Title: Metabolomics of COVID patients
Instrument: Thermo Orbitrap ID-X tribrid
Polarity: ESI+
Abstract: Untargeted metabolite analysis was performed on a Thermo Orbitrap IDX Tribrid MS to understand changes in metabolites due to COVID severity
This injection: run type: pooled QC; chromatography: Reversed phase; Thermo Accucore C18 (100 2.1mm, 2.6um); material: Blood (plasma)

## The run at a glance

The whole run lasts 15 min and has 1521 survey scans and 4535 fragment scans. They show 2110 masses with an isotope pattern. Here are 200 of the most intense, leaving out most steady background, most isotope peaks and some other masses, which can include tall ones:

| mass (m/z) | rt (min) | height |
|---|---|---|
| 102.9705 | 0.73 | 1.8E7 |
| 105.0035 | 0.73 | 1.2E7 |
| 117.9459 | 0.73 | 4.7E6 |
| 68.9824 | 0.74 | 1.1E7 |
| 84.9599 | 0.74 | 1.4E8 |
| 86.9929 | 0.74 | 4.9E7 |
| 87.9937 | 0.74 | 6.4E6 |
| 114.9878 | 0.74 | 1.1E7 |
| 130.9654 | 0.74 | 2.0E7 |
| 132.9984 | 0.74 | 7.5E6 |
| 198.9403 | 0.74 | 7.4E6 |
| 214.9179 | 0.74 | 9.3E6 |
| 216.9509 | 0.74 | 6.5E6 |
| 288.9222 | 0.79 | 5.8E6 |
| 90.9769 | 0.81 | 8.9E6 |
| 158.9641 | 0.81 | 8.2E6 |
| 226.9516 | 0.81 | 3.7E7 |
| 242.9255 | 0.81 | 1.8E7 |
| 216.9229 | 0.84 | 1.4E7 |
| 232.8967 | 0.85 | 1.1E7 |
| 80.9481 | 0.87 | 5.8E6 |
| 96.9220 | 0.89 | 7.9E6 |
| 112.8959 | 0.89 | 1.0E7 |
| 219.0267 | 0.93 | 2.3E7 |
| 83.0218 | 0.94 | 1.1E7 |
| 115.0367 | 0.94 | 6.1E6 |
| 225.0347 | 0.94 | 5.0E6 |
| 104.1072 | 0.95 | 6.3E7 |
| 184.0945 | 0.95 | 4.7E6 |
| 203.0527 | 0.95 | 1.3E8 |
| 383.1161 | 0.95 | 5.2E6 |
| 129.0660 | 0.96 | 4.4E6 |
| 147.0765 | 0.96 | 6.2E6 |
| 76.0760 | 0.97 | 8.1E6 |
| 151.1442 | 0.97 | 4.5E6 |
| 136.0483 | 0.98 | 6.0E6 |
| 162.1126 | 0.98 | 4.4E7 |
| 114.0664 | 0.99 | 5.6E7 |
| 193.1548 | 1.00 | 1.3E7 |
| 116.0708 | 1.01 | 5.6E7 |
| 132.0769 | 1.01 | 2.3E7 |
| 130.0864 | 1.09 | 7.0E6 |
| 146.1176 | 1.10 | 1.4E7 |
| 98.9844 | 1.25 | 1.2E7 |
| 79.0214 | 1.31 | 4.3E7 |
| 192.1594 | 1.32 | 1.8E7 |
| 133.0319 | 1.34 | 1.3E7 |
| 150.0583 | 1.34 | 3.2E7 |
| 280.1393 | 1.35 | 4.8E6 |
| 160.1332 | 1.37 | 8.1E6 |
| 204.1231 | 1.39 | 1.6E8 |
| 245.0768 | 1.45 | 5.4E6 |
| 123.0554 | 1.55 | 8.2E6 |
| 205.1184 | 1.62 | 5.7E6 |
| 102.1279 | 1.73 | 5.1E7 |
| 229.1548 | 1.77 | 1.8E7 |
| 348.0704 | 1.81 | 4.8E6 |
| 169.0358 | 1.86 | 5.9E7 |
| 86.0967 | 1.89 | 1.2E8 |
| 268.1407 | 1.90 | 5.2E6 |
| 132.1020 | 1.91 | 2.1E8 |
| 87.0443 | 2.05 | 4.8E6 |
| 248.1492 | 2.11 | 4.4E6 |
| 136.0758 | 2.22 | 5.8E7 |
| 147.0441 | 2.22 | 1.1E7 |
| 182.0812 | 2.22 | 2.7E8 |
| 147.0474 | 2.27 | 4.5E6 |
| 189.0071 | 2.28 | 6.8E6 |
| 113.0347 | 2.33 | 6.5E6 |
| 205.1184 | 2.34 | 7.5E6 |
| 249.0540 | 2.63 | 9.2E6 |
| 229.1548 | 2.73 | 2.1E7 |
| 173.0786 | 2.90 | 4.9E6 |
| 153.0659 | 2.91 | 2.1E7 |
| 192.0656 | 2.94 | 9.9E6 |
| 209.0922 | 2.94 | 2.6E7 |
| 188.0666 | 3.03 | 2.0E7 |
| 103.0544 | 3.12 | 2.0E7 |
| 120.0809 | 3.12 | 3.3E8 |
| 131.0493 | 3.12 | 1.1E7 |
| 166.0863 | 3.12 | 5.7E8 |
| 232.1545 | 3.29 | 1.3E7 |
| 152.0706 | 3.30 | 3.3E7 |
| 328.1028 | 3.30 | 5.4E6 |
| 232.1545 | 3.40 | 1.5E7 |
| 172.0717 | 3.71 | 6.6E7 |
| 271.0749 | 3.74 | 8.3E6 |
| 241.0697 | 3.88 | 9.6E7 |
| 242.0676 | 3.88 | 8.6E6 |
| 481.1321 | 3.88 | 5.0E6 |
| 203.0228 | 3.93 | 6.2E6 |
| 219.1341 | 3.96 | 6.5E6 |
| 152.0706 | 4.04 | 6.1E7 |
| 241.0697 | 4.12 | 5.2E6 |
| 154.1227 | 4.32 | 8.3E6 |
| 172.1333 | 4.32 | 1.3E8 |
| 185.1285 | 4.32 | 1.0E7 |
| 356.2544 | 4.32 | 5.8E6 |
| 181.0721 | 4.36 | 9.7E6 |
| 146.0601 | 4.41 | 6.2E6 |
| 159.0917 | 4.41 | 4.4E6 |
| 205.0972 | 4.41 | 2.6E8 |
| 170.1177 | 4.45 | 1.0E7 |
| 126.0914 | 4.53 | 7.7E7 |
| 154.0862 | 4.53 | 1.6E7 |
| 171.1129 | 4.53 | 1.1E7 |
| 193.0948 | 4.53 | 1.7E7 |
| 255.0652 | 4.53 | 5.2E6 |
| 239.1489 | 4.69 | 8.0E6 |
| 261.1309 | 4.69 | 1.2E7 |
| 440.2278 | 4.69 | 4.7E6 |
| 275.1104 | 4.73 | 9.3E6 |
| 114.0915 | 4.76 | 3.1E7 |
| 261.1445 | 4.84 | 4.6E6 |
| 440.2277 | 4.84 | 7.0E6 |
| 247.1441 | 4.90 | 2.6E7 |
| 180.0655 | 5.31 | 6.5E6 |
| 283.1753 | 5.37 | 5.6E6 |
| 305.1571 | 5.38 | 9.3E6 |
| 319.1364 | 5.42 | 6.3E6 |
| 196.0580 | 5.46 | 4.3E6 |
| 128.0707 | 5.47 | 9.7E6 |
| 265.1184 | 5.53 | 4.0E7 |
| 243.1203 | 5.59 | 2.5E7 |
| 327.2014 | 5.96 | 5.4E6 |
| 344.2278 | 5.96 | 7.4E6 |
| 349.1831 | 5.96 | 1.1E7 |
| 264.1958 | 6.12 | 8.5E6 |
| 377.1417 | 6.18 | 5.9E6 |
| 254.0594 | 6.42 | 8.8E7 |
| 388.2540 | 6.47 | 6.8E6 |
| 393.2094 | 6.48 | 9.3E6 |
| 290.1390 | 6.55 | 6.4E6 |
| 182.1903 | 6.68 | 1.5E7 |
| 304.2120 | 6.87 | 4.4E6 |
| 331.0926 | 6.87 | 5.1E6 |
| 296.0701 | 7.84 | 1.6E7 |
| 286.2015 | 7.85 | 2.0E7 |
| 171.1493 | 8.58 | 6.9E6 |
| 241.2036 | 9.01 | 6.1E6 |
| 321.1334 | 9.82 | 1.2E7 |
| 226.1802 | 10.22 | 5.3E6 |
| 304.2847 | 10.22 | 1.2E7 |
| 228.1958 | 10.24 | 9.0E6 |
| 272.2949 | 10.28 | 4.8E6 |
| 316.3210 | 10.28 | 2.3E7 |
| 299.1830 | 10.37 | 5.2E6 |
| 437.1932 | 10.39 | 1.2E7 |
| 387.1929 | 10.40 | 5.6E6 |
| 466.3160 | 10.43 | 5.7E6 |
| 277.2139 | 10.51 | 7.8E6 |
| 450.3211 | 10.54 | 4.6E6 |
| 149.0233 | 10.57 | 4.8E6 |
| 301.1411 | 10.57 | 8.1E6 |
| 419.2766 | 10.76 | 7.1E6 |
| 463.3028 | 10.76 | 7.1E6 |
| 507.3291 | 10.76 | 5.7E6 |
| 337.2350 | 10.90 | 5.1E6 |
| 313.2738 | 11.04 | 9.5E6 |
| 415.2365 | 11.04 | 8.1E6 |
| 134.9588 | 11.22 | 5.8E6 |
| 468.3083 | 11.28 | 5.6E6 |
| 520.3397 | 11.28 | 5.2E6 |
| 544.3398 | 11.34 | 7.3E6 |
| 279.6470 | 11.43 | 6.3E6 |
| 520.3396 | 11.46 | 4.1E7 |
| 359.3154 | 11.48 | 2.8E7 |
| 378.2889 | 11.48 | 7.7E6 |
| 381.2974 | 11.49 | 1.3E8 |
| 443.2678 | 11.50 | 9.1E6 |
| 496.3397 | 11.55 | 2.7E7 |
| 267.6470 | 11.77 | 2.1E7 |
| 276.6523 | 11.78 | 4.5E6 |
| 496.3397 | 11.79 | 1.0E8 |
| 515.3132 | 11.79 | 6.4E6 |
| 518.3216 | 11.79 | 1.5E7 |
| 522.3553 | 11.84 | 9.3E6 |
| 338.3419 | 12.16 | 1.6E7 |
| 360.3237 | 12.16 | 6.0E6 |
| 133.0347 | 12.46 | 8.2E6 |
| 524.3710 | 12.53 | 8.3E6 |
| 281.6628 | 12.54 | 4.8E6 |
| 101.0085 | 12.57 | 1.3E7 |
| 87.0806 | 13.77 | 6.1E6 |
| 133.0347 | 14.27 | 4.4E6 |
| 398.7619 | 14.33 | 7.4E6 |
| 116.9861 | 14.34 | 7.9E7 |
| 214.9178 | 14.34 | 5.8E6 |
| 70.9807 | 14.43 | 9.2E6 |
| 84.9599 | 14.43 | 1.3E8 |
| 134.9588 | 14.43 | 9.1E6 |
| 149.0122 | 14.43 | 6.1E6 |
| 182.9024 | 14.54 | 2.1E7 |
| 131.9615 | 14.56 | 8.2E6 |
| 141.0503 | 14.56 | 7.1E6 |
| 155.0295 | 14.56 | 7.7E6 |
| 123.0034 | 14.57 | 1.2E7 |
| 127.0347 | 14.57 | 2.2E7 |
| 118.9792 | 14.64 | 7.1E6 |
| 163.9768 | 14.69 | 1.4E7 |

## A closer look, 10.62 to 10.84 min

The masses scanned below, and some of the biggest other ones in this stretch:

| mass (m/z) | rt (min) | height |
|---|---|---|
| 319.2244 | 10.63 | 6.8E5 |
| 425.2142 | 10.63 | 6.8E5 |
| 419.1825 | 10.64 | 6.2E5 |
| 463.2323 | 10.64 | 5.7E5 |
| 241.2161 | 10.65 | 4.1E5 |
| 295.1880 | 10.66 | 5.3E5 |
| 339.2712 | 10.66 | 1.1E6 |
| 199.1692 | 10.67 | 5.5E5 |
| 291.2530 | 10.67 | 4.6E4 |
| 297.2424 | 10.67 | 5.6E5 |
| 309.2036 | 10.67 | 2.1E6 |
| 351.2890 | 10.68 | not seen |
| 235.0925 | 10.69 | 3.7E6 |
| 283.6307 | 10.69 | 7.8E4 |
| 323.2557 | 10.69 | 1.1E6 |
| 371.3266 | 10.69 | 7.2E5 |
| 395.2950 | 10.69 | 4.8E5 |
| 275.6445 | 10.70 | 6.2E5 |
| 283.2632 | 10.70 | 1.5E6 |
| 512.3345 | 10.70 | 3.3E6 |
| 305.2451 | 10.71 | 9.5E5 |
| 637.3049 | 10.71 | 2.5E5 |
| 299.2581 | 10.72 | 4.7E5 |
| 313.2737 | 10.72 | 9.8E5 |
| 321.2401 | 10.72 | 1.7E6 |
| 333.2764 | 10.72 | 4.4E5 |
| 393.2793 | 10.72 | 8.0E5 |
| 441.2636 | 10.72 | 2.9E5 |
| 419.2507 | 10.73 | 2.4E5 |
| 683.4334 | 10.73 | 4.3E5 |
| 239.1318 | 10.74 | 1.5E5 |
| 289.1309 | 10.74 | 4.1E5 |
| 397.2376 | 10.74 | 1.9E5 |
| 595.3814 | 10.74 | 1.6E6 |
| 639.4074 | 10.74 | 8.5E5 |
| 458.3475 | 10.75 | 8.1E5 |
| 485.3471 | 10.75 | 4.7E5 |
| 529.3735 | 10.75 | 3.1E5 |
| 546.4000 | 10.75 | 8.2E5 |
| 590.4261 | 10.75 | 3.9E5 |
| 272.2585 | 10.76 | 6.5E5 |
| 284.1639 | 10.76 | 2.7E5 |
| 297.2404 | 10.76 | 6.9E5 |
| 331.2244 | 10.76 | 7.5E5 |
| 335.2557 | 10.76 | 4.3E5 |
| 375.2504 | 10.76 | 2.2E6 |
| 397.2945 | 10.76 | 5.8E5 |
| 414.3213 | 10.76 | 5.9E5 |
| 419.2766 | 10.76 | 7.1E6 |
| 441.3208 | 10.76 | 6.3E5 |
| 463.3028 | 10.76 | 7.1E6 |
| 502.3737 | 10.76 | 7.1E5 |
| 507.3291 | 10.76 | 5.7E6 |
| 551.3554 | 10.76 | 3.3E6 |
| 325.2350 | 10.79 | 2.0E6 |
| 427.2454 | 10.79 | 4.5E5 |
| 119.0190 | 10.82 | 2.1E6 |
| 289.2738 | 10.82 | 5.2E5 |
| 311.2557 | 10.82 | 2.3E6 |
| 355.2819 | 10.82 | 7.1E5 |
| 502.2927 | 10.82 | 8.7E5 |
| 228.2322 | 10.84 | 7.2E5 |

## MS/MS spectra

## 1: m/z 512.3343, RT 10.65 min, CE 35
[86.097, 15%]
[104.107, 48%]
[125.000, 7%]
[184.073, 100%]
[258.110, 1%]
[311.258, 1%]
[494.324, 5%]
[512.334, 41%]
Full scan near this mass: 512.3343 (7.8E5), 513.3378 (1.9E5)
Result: Tentatively the lipid LPC 16:0;O (C24H50NO8P, [M+H]+).
Assigned peaks:
  86.097: C5H12N+
  104.107: C5H14NO+
  125.000: C2H6O4P+
  184.073: C5H15NO4P+
  494.324: C24H49NO7P+
  512.334: C24H51NO8P+ precursor

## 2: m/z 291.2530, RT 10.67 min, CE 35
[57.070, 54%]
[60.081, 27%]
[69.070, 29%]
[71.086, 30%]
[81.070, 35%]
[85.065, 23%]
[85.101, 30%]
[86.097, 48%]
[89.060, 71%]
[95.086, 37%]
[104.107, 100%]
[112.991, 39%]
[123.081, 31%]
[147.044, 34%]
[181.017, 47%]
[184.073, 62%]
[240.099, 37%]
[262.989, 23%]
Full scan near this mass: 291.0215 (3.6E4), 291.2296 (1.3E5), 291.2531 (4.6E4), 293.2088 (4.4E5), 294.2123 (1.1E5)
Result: Small ions: 89.060 C4H9O2+, 86.097 C5H12N+, 85.101 C6H13+, 85.065 C5H9O+, 81.070 C6H9+, 71.086 C5H11+, 69.070 C5H9+, 60.081 C3H10N+, 57.070 C4H9+. No formula scored well. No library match. The spectrum may be mixed.

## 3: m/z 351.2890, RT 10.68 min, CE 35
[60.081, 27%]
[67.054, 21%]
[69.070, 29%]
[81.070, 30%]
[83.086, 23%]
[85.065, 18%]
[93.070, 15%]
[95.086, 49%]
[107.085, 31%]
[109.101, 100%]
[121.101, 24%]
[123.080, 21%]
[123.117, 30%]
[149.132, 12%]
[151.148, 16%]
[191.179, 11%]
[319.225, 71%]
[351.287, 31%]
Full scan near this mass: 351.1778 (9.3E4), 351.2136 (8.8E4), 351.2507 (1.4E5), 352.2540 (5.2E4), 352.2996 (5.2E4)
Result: Tentative composition C22H39O3+.
Assigned peaks:
  67.054: C5H7+
  69.070: C5H9+
  81.070: C6H9+
  83.086: C6H11+
  85.065: C5H9O+
  93.070: C7H9+
  95.086: C7H11+
  107.085: C8H11+
  109.101: C8H13+
  121.101: C9H13+
  123.080: C8H11O+
  123.117: C9H15+
  149.132: C11H17+
  151.148: C11H19+
  191.179: C14H23+
  351.287: C22H39O3+ precursor

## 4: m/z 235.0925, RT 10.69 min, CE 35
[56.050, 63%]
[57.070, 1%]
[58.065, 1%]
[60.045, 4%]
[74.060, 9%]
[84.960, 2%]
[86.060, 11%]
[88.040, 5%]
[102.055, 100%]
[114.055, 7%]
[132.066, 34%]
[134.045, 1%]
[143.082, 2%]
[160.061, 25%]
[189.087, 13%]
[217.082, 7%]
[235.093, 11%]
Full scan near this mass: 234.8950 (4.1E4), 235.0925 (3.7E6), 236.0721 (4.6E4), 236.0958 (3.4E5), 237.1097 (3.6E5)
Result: Likely Ethylenediaminetriacetic acid, O=C(O)CNCCN(CC(=O)O)CC(=O)O (C8H14N2O6, [M+H]+).
Possible structures for C8H14N2O6 [M+H]+ (probability):
  Ethylenediaminetriacetic acid, O=C(O)CNCCN(CC(=O)O)CC(=O)O, p=0.71
  not listed, p=0.29
Assigned peaks:
  56.050: C3H6N+
  74.060: C3H8NO+
  86.060: C4H8NO+
  88.040: C3H6NO2+
  102.055: C4H8NO2+ (*CCNCC(=O)O)
  114.055: C5H8NO2+
  132.066: C5H10NO3+
  160.061: C6H10NO4+ (*CCN(CC(=O)O)CC(=O)O)
  189.087: C7H13N2O4+
  217.082: C8H13N2O5+
  235.093: C8H15N2O6+ precursor

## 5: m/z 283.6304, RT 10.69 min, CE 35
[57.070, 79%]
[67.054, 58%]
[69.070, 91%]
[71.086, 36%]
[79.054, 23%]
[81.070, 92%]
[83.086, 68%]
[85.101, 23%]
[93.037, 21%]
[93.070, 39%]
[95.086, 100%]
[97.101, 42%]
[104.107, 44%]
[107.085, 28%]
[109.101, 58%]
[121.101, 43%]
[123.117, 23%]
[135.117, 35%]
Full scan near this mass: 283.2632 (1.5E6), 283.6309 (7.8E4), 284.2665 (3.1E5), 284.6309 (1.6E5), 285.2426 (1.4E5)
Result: Small ions: 83.086 C6H11+, 81.070 C6H9+, 79.054 C6H7+, 71.086 C5H11+, 69.070 C5H9+, 67.054 C5H7+, 57.070 C4H9+. No formula scored well. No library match. The spectrum may be mixed.

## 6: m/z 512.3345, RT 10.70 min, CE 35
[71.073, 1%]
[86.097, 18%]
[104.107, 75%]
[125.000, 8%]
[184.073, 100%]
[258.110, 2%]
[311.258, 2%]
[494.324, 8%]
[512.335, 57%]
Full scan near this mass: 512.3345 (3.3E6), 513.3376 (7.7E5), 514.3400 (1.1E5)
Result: Tentatively the lipid LPC 16:0;O (C24H50NO8P, [M+H]+).
Assigned peaks:
  86.097: C5H12N+
  104.107: C5H14NO+
  125.000: C2H6O4P+
  184.073: C5H15NO4P+
  494.324: C24H49NO7P+
  512.335: C24H51NO8P+ precursor

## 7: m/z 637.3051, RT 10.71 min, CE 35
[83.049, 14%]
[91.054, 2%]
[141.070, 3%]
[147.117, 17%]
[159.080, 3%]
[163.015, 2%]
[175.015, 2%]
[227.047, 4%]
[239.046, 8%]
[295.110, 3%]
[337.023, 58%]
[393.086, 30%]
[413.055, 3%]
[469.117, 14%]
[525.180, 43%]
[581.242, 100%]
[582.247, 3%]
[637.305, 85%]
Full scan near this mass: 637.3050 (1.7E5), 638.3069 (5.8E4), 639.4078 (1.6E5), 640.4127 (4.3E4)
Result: [M+H]+ of C33H50O8P2; best candidate, uncertain: CC(C)(C)c1ccc(OP2(=O)OCC3(CO2)COP(=O)(Oc2ccc(C(C)(C)C)cc2C(C)(C)C)OC3)c(C(C)(C)C)c1.
Possible structures for C33H50O8P2 [M+H]+ (probability):
  CC(C)(C)c1ccc(OP2(=O)OCC3(CO2)COP(=O)(Oc2ccc(C(C)(C)C)cc2C(C)(C)C)OC3)c(C(C)(C)C)c1, p=0.65
  not listed, p=0.35
Assigned peaks:
  83.049: C5H7O+
  147.117: C11H15+
  227.047: C10H12O4P+
  239.046: C11H12O4P+
  337.023: C11H15O8P2+
  393.086: C15H23O8P2+
  469.117: C21H27O8P2+
  525.180: C25H35O8P2+
  581.242: C29H43O8P2+
  637.305: C33H51O8P2+ precursor

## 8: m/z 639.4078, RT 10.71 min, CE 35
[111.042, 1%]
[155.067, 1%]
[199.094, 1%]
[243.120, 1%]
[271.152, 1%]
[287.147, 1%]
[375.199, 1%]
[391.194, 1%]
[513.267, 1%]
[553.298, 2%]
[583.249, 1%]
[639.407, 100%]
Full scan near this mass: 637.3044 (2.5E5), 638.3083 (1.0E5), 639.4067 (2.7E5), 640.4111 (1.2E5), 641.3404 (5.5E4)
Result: Ion C33H60NaO10+, likely [M+Na]+ of C33H60O10; structure open.
Assigned peaks:
  111.042: C4H8NaO2+
  155.067: C6H12NaO3+
  199.094: C8H16NaO4+
  243.120: C10H20NaO5+
  271.152: C12H24NaO5+
  287.147: C12H24NaO6+
  375.199: C16H32NaO8+
  391.194: C16H32NaO9+
  513.267: C24H42NaO10+
  553.298: C27H46NaO10+
  639.407: C33H60NaO10+ precursor

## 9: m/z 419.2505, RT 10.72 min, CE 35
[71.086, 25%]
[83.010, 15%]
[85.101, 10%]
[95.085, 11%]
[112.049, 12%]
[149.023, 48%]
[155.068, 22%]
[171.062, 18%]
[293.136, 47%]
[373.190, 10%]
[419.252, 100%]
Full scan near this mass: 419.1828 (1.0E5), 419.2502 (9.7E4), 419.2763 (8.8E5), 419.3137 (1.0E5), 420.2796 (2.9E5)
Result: Small ions: 149.023 C8H5O3+, 95.085 C7H11+, 85.101 C6H13+, 71.086 C5H11+. No formula scored well. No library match. The spectrum may be mixed.

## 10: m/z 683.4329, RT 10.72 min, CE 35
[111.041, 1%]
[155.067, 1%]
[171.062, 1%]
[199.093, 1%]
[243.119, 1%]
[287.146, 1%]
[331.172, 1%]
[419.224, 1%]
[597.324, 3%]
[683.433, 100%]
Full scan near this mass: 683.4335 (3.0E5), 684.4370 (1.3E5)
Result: Tentative composition C35H64NaO11+.
Assigned peaks:
  111.041: C4H8NaO2+
  155.067: C6H12NaO3+
  171.062: C6H12NaO4+
  199.093: C8H16NaO4+
  243.119: C10H20NaO5+
  287.146: C12H24NaO6+
  331.172: C14H28NaO7+
  419.224: C18H36NaO9+
  597.324: C29H50NaO11+
  683.433: C35H64NaO11+ precursor

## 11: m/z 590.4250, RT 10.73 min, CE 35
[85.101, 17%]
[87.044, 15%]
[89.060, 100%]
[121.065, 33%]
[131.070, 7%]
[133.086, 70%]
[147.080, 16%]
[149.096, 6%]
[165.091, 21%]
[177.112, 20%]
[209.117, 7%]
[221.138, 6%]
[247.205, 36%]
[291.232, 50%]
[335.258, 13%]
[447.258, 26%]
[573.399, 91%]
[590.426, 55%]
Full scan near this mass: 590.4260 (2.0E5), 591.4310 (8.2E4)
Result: [M+NH4]+ of C31H56O9; a weak lead is CCCCCCCCCc1ccc(OCCOCCOCCOCCOCCOCCOCCOCCO)cc1 or something close to it.
Possible structures for C31H56O9 [M+NH4]+ (probability):
  CCCCCCCCCc1ccc(OCCOCCOCCOCCOCCOCCOCCOCCO)cc1, p=0.30
  CCCCCCC(C)(C)c1ccc(OCCOCCOCCOCCOCCOCCOCCOCCO)cc1, p=0.20
  not listed, p=0.50
Assigned peaks:
  85.101: C6H13+
  87.044: C4H7O2+
  121.065: C8H9O+
  131.070: C6H11O3+
  147.080: C10H11O+
  149.096: C10H13O+
  165.091: C10H13O2+
  209.117: C12H17O3+
  247.205: C17H27O+
  291.232: C19H31O2+
  447.258: C22H39O9+
  573.399: C31H57O9+
  590.426: C31H60NO9+ precursor

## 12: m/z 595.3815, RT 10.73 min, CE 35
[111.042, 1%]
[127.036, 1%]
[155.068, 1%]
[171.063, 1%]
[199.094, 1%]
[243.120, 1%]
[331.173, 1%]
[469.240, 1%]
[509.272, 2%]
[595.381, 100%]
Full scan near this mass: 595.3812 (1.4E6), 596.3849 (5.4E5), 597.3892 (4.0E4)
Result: Comes out with scan 11, and together they fit one molecule, C31H56O9, as [M+NH4]+ there and [M+Na]+ here. That would make the ion C31H56NaO9+.
Possible structures for C31H56O9 [M+Na]+ (probability):
  CCCCCCC(C)(C)c1ccc(OCCOCCOCCOCCOCCOCCOCCOCCO)cc1, p=0.34
  CCC(C)(C)CC(C)(C)c1ccc(OCCOCCOCCOCCOCCOCCOCCOCCO)cc1 (in silico), p=0.03
  not listed, p=0.63
Assigned peaks:
  111.042: C4H8NaO2+
  127.036: C4H8NaO3+
  155.068: C6H12NaO3+
  171.063: C6H12NaO4+
  199.094: C8H16NaO4+
  243.120: C10H20NaO5+
  331.173: C14H28NaO7+
  469.240: C22H38NaO9+
  509.272: C25H42NaO9+
  595.381: C31H56NaO9+ precursor

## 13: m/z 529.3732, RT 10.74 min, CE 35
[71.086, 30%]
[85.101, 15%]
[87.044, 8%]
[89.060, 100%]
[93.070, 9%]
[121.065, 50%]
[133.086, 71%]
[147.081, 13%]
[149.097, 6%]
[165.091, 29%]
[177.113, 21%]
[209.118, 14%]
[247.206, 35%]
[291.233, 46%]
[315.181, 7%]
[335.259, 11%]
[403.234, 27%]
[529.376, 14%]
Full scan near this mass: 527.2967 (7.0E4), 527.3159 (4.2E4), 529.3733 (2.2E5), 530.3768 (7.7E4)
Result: Ion C29H53O8+, likely [M+H]+ of C29H52O8; structure open.
Possible structures for C29H52O8 [M+H]+ (probability):
  CCCCCCCCCc1ccc(OCCOCCOCCOCCOCCOCCOCCO)cc1, p=0.22
  CCCCCCC(C)(C)c1ccc(OCCOCCOCCOCCOCCOCCOCCO)cc1, p=0.15
  not listed, p=0.63
Assigned peaks:
  71.086: C5H11+
  85.101: C6H13+
  87.044: C4H7O2+
  93.070: C7H9+
  121.065: C8H9O+
  147.081: C10H11O+
  149.097: C10H13O+
  165.091: C10H13O2+
  209.118: C12H17O3+
  247.206: C17H27O+
  315.181: C16H27O6+
  335.259: C21H35O3+
  529.376: C29H53O8+ precursor

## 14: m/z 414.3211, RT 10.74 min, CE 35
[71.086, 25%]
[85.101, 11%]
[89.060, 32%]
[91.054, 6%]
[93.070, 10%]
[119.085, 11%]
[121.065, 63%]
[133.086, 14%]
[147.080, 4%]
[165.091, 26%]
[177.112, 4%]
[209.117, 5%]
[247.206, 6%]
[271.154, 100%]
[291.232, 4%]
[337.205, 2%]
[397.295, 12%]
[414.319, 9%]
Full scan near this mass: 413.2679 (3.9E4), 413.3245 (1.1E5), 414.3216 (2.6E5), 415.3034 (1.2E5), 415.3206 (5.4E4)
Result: Ion formula C23H44NO5+; adduct and structure open.
Assigned peaks:
  71.086: C5H11+
  85.101: C6H13+
  91.054: C7H7+
  93.070: C7H9+
  119.085: C9H11+
  121.065: C8H9O+
  165.091: C10H13O2+
  209.117: C12H17O3+
  271.154: C14H23O5+
  397.295: C23H41O5+
  414.319: C23H44NO5+ precursor

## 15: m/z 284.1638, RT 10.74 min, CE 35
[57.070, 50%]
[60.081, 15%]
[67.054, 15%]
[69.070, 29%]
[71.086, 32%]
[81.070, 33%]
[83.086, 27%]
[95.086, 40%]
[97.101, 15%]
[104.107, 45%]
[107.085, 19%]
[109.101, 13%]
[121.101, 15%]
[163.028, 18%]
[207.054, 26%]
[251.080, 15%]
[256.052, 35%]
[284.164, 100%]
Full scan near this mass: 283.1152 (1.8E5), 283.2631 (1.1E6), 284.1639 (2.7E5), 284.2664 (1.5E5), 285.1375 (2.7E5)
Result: Small ions: 121.101 C9H13+, 109.101 C8H13+, 107.085 C8H11+, 104.107 C5H14NO+, 97.101 C7H13+, 95.086 C7H11+, 83.086 C6H11+, 81.070 C6H9+, 71.086 C5H11+, 69.070 C5H9+, 67.054 C5H7+, 60.081 C3H10N+, 57.070 C4H9+. Formula candidates: C18H22NO2+, score 0.11. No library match. The spectrum may be mixed.

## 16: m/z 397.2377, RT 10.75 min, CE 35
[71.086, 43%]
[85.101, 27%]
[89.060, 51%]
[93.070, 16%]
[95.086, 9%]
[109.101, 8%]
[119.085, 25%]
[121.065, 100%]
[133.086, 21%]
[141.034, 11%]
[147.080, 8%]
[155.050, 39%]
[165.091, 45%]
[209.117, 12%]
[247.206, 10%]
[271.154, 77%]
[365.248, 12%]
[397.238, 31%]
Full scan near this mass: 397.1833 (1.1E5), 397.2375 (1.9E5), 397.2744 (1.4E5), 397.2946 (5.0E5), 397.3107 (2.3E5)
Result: Small ions: 147.080 C10H11O+, 133.086 C6H13O3+, 121.065 C8H9O+, 119.085 C9H11+, 109.101 C8H13+, 95.086 C7H11+, 93.070 C7H9+, 89.060 C4H9O2+, 85.101 C6H13+, 71.086 C5H11+. No formula scored well. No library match. The spectrum may be mixed.

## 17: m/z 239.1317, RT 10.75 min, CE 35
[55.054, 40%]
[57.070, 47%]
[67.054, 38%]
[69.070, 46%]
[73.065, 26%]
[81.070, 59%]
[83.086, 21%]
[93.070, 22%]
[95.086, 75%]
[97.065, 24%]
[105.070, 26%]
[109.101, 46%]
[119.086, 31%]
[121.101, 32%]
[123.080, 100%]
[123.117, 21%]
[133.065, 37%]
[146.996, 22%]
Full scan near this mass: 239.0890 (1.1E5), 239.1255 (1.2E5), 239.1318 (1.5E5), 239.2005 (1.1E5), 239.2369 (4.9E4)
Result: Small ions: 123.117 C9H15+, 121.101 C9H13+, 119.086 C9H11+, 109.101 C8H13+, 105.070 C8H9+, 95.086 C7H11+, 93.070 C7H9+, 83.086 C6H11+, 81.070 C6H9+, 73.065 C4H9O+, 69.070 C5H9+, 67.054 C5H7+, 57.070 C4H9+, 55.054 C4H7+. Formula candidates: C10H23O4S+, score 0.22. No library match. The spectrum may be mixed.

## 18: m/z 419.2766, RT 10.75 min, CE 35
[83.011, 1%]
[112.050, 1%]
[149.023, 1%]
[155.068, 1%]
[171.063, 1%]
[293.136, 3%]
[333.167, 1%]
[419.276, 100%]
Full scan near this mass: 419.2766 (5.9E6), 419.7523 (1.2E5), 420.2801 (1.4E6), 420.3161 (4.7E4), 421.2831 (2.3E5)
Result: Comes out with scan 14, and together they fit one molecule, C23H40O5, as [M+NH4]+ there and [M+Na]+ here. The ion is then C23H40NaO5+.
Assigned peaks:
  83.011: C2H4NaO2+
  149.023: C8H5O3+
  155.068: C6H12NaO3+
  171.063: C6H12NaO4+
  293.136: C14H22NaO5+
  333.167: C17H26NaO5+
  419.276: C23H40NaO5+ precursor

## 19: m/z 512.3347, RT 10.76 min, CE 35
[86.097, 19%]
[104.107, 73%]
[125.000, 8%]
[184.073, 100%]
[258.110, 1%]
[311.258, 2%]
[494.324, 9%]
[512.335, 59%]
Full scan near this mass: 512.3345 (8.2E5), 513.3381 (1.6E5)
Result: Tentatively the lipid LPC 16:0;O (C24H50NO8P, [M+H]+).
Assigned peaks:
  86.097: C5H12N+
  104.107: C5H14NO+
  125.000: C2H6O4P+
  184.073: C5H15NO4P+
  494.324: C24H49NO7P+
  512.335: C24H51NO8P+ precursor

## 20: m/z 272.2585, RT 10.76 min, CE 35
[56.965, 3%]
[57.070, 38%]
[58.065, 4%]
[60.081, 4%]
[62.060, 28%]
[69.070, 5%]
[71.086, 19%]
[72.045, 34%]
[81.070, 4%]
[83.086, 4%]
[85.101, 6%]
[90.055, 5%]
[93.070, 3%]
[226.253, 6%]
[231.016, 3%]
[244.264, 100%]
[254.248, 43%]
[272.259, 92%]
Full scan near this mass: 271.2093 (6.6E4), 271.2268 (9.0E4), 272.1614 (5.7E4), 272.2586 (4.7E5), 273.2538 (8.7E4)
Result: Ion C16H34NO2+, likely [M+H]+ of C16H33NO2; structure open.
Assigned peaks:
  57.070: C4H9+
  58.065: C3H8N+
  62.060: C2H8NO+
  69.070: C5H9+
  71.086: C5H11+
  72.045: C3H6NO+
  85.101: C6H13+
  90.055: C3H8NO2+
  226.253: C15H32N+
  244.264: C15H34NO+
  254.248: C16H32NO+
  272.259: C16H34NO2+ precursor

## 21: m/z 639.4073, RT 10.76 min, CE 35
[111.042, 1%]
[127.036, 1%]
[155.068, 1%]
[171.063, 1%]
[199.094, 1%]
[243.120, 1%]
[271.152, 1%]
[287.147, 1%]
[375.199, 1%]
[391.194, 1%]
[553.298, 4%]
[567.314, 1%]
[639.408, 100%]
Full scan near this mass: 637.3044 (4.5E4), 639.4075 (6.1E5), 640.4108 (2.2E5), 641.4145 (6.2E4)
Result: Ion C33H60NaO10+, likely [M+Na]+ of C33H60O10; structure open.
Assigned peaks:
  111.042: C4H8NaO2+
  127.036: C4H8NaO3+
  155.068: C6H12NaO3+
  171.063: C6H12NaO4+
  199.094: C8H16NaO4+
  243.120: C10H20NaO5+
  271.152: C12H24NaO5+
  287.147: C12H24NaO6+
  375.199: C16H32NaO8+
  391.194: C16H32NaO9+
  553.298: C27H46NaO10+
  567.314: C28H48NaO10+
  639.408: C33H60NaO10+ precursor

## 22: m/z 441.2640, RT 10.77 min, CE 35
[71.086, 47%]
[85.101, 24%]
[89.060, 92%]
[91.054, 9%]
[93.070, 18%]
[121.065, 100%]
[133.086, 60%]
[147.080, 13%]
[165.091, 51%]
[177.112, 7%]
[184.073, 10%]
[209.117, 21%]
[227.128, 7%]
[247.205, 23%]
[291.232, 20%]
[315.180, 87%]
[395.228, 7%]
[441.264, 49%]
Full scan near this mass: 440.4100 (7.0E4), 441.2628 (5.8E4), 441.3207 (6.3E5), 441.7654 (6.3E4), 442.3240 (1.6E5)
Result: Small ions: 147.080 C10H11O+, 133.086 C6H13O3+, 121.065 C8H9O+, 93.070 C7H9+, 91.054 C7H7+, 89.060 C4H9O2+, 85.101 C6H13+, 71.086 C5H11+. No formula scored well. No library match. The spectrum may be mixed.

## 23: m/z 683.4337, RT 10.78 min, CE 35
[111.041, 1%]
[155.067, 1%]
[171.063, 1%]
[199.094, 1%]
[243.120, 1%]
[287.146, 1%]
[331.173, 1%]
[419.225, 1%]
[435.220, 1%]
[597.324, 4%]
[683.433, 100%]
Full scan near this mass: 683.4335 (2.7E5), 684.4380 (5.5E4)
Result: Tentative composition C35H64NaO11+.
Assigned peaks:
  111.041: C4H8NaO2+
  155.067: C6H12NaO3+
  171.063: C6H12NaO4+
  199.094: C8H16NaO4+
  243.120: C10H20NaO5+
  287.146: C12H24NaO6+
  331.173: C14H28NaO7+
  419.225: C18H36NaO9+
  435.220: C18H36NaO10+
  597.324: C29H50NaO11+
  683.433: C35H64NaO11+ precursor

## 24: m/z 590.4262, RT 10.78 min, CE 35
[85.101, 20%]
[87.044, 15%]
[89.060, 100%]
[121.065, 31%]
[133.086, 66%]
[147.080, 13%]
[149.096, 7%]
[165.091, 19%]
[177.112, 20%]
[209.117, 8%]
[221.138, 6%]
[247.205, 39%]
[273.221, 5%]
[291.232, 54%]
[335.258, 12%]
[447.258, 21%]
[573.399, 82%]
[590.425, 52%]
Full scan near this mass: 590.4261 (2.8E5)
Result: [M+NH4]+ of C31H56O9; a weak lead is CCCCCCCCCc1ccc(OCCOCCOCCOCCOCCOCCOCCOCCO)cc1 or something close to it.
Possible structures for C31H56O9 [M+NH4]+ (probability):
  CCCCCCCCCc1ccc(OCCOCCOCCOCCOCCOCCOCCOCCO)cc1, p=0.30
  CCCCCCC(C)(C)c1ccc(OCCOCCOCCOCCOCCOCCOCCOCCO)cc1, p=0.20
  not listed, p=0.50
Assigned peaks:
  85.101: C6H13+
  87.044: C4H7O2+
  121.065: C8H9O+
  147.080: C10H11O+
  149.096: C10H13O+
  165.091: C10H13O2+
  209.117: C12H17O3+
  247.205: C17H27O+
  273.221: C19H29O+
  291.232: C19H31O2+
  447.258: C22H39O9+
  573.399: C31H57O9+
  590.425: C31H60NO9+ precursor

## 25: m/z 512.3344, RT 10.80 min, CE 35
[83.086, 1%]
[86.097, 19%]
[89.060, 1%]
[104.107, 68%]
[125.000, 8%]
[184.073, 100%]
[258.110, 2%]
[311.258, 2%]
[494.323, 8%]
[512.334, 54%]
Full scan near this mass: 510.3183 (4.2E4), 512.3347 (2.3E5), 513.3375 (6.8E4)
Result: Tentatively the lipid LPC 16:0;O (C24H50NO8P, [M+H]+).
Assigned peaks:
  86.097: C5H12N+
  104.107: C5H14NO+
  125.000: C2H6O4P+
  184.073: C5H15NO4P+
  494.323: C24H49NO7P+
  512.334: C24H51NO8P+ precursor

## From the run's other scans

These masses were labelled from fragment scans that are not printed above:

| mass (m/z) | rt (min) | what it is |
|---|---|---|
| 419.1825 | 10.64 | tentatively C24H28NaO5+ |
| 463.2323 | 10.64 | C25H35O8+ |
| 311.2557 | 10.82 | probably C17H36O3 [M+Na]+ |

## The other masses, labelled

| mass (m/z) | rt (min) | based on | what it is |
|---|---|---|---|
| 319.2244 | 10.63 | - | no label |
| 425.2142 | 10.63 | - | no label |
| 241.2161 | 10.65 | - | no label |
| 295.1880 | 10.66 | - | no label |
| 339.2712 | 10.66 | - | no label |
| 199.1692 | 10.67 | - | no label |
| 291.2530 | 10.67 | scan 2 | no label |
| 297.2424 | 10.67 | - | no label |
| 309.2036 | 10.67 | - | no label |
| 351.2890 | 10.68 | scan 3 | tentatively C22H39O3+ (not in the survey scan, so doubtful) |
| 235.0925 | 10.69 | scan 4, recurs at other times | likely Ethylenediaminetriacetic acid, C8H14N2O6 [M+H]+ (perhaps background, or a peak's tail) |
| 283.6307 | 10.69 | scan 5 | no label |
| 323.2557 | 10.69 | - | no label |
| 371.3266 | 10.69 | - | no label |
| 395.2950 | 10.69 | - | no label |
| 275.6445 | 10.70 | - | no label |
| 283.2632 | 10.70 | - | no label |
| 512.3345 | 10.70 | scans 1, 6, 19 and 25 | tentatively LPC 16:0;O, C24H50NO8P [M+H]+ |
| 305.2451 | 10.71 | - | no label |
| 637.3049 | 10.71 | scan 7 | tentatively CC(C)(C)c1ccc(OP2(=O)OCC3(CO2)COP(=O)(Oc2ccc(C(C)(C)C)cc2C(C)(C)C)OC3)c(C(C)(C)C)c1, C33H50O8P2 [M+H]+, usually a lab contaminant |
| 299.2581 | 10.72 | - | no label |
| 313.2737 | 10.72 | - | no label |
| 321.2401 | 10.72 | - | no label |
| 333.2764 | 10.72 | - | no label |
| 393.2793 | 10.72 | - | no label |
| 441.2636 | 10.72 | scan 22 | no label |
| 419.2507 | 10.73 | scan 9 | no label |
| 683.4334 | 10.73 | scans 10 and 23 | tentatively C35H64NaO11+, in a PEG-type series, so probably a contaminant |
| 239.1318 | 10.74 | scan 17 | no label |
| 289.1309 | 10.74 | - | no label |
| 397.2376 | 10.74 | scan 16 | no label |
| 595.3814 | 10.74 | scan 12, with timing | probably [M+Na]+ of the molecule that gives 590.4261 (tentatively CCCCCCCCCc1ccc(OCCOCCOCCOCCOCCOCCOCCOCCO)cc1 or an isomer), usually a lab contaminant |
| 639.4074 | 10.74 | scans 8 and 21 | probably C33H60O10 [M+Na]+, in a PEG-type series, so probably a contaminant |
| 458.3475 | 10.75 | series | likely a PEG-type polymer or detergent, in a series with steps of C2H4O |
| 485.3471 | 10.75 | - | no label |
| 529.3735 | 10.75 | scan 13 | probably C29H52O8 [M+H]+ |
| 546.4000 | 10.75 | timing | probably [M+NH4]+ of the molecule that gives 529.3735 (C29H52O8) |
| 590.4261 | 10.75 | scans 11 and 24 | tentatively CCCCCCCCCc1ccc(OCCOCCOCCOCCOCCOCCOCCOCCO)cc1 or an isomer, C31H56O9 [M+NH4]+, usually a lab contaminant |
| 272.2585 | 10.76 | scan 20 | probably C16H33NO2 [M+H]+ |
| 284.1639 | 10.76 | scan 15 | no label |
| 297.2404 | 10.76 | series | likely a PEG-type polymer or detergent, in a series with steps of C2H4O |
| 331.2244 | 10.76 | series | likely a PEG-type polymer or detergent, in a series with steps of C2H4O |
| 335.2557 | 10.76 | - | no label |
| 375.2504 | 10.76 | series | likely a PEG-type polymer or detergent, in a series with steps of C2H4O |
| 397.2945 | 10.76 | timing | probably [M+H]+ of the molecule that gives 419.2766 (C23H40O5), in a PEG-type series, so probably a contaminant |
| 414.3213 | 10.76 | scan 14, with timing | probably [M+NH4]+ of the molecule that gives 419.2766 (C23H40O5), in a PEG-type series, so probably a contaminant |
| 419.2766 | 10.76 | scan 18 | probably C23H40O5 [M+Na]+, in a PEG-type series, so probably a contaminant |
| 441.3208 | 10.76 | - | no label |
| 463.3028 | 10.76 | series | likely a PEG-type polymer or detergent, in a series with steps of C2H4O |
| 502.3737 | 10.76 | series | likely a PEG-type polymer or detergent, in a series with steps of C2H4O |
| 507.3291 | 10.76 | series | likely a PEG-type polymer or detergent, in a series with steps of C2H4O |
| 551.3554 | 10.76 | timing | probably [M+Na]+ of the molecule that gives 529.3735 (C29H52O8) |
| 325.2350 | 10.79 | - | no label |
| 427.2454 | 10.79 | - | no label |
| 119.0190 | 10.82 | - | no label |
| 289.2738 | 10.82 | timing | probably [M+H]+ of the molecule that gives 311.2557 (C17H36O3) |
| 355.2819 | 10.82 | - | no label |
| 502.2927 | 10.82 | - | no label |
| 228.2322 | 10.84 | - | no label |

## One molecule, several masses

- At 10.75 min, 2 masses probably come from one molecule, tentatively CCCCCCCCCc1ccc(OCCOCCOCCOCCOCCOCCOCCOCCO)cc1 or an isomer (C31H56O9), usually a lab contaminant: 590.4261 [M+NH4]+ and 595.3814 [M+Na]+.
- At 10.75 min, 3 masses probably come from one molecule, C29H52O8: 529.3735 [M+H]+, 551.3554 [M+Na]+ and 546.4000 [M+NH4]+.
- At 10.76 min, 3 masses probably come from one molecule, C23H40O5, in a PEG-type series, so probably a contaminant: 419.2766 [M+Na]+, 397.2945 [M+H]+ and 414.3213 [M+NH4]+.
- At 10.82 min, 2 masses probably come from one molecule, C17H36O3: 311.2557 [M+Na]+ and 289.2738 [M+H]+.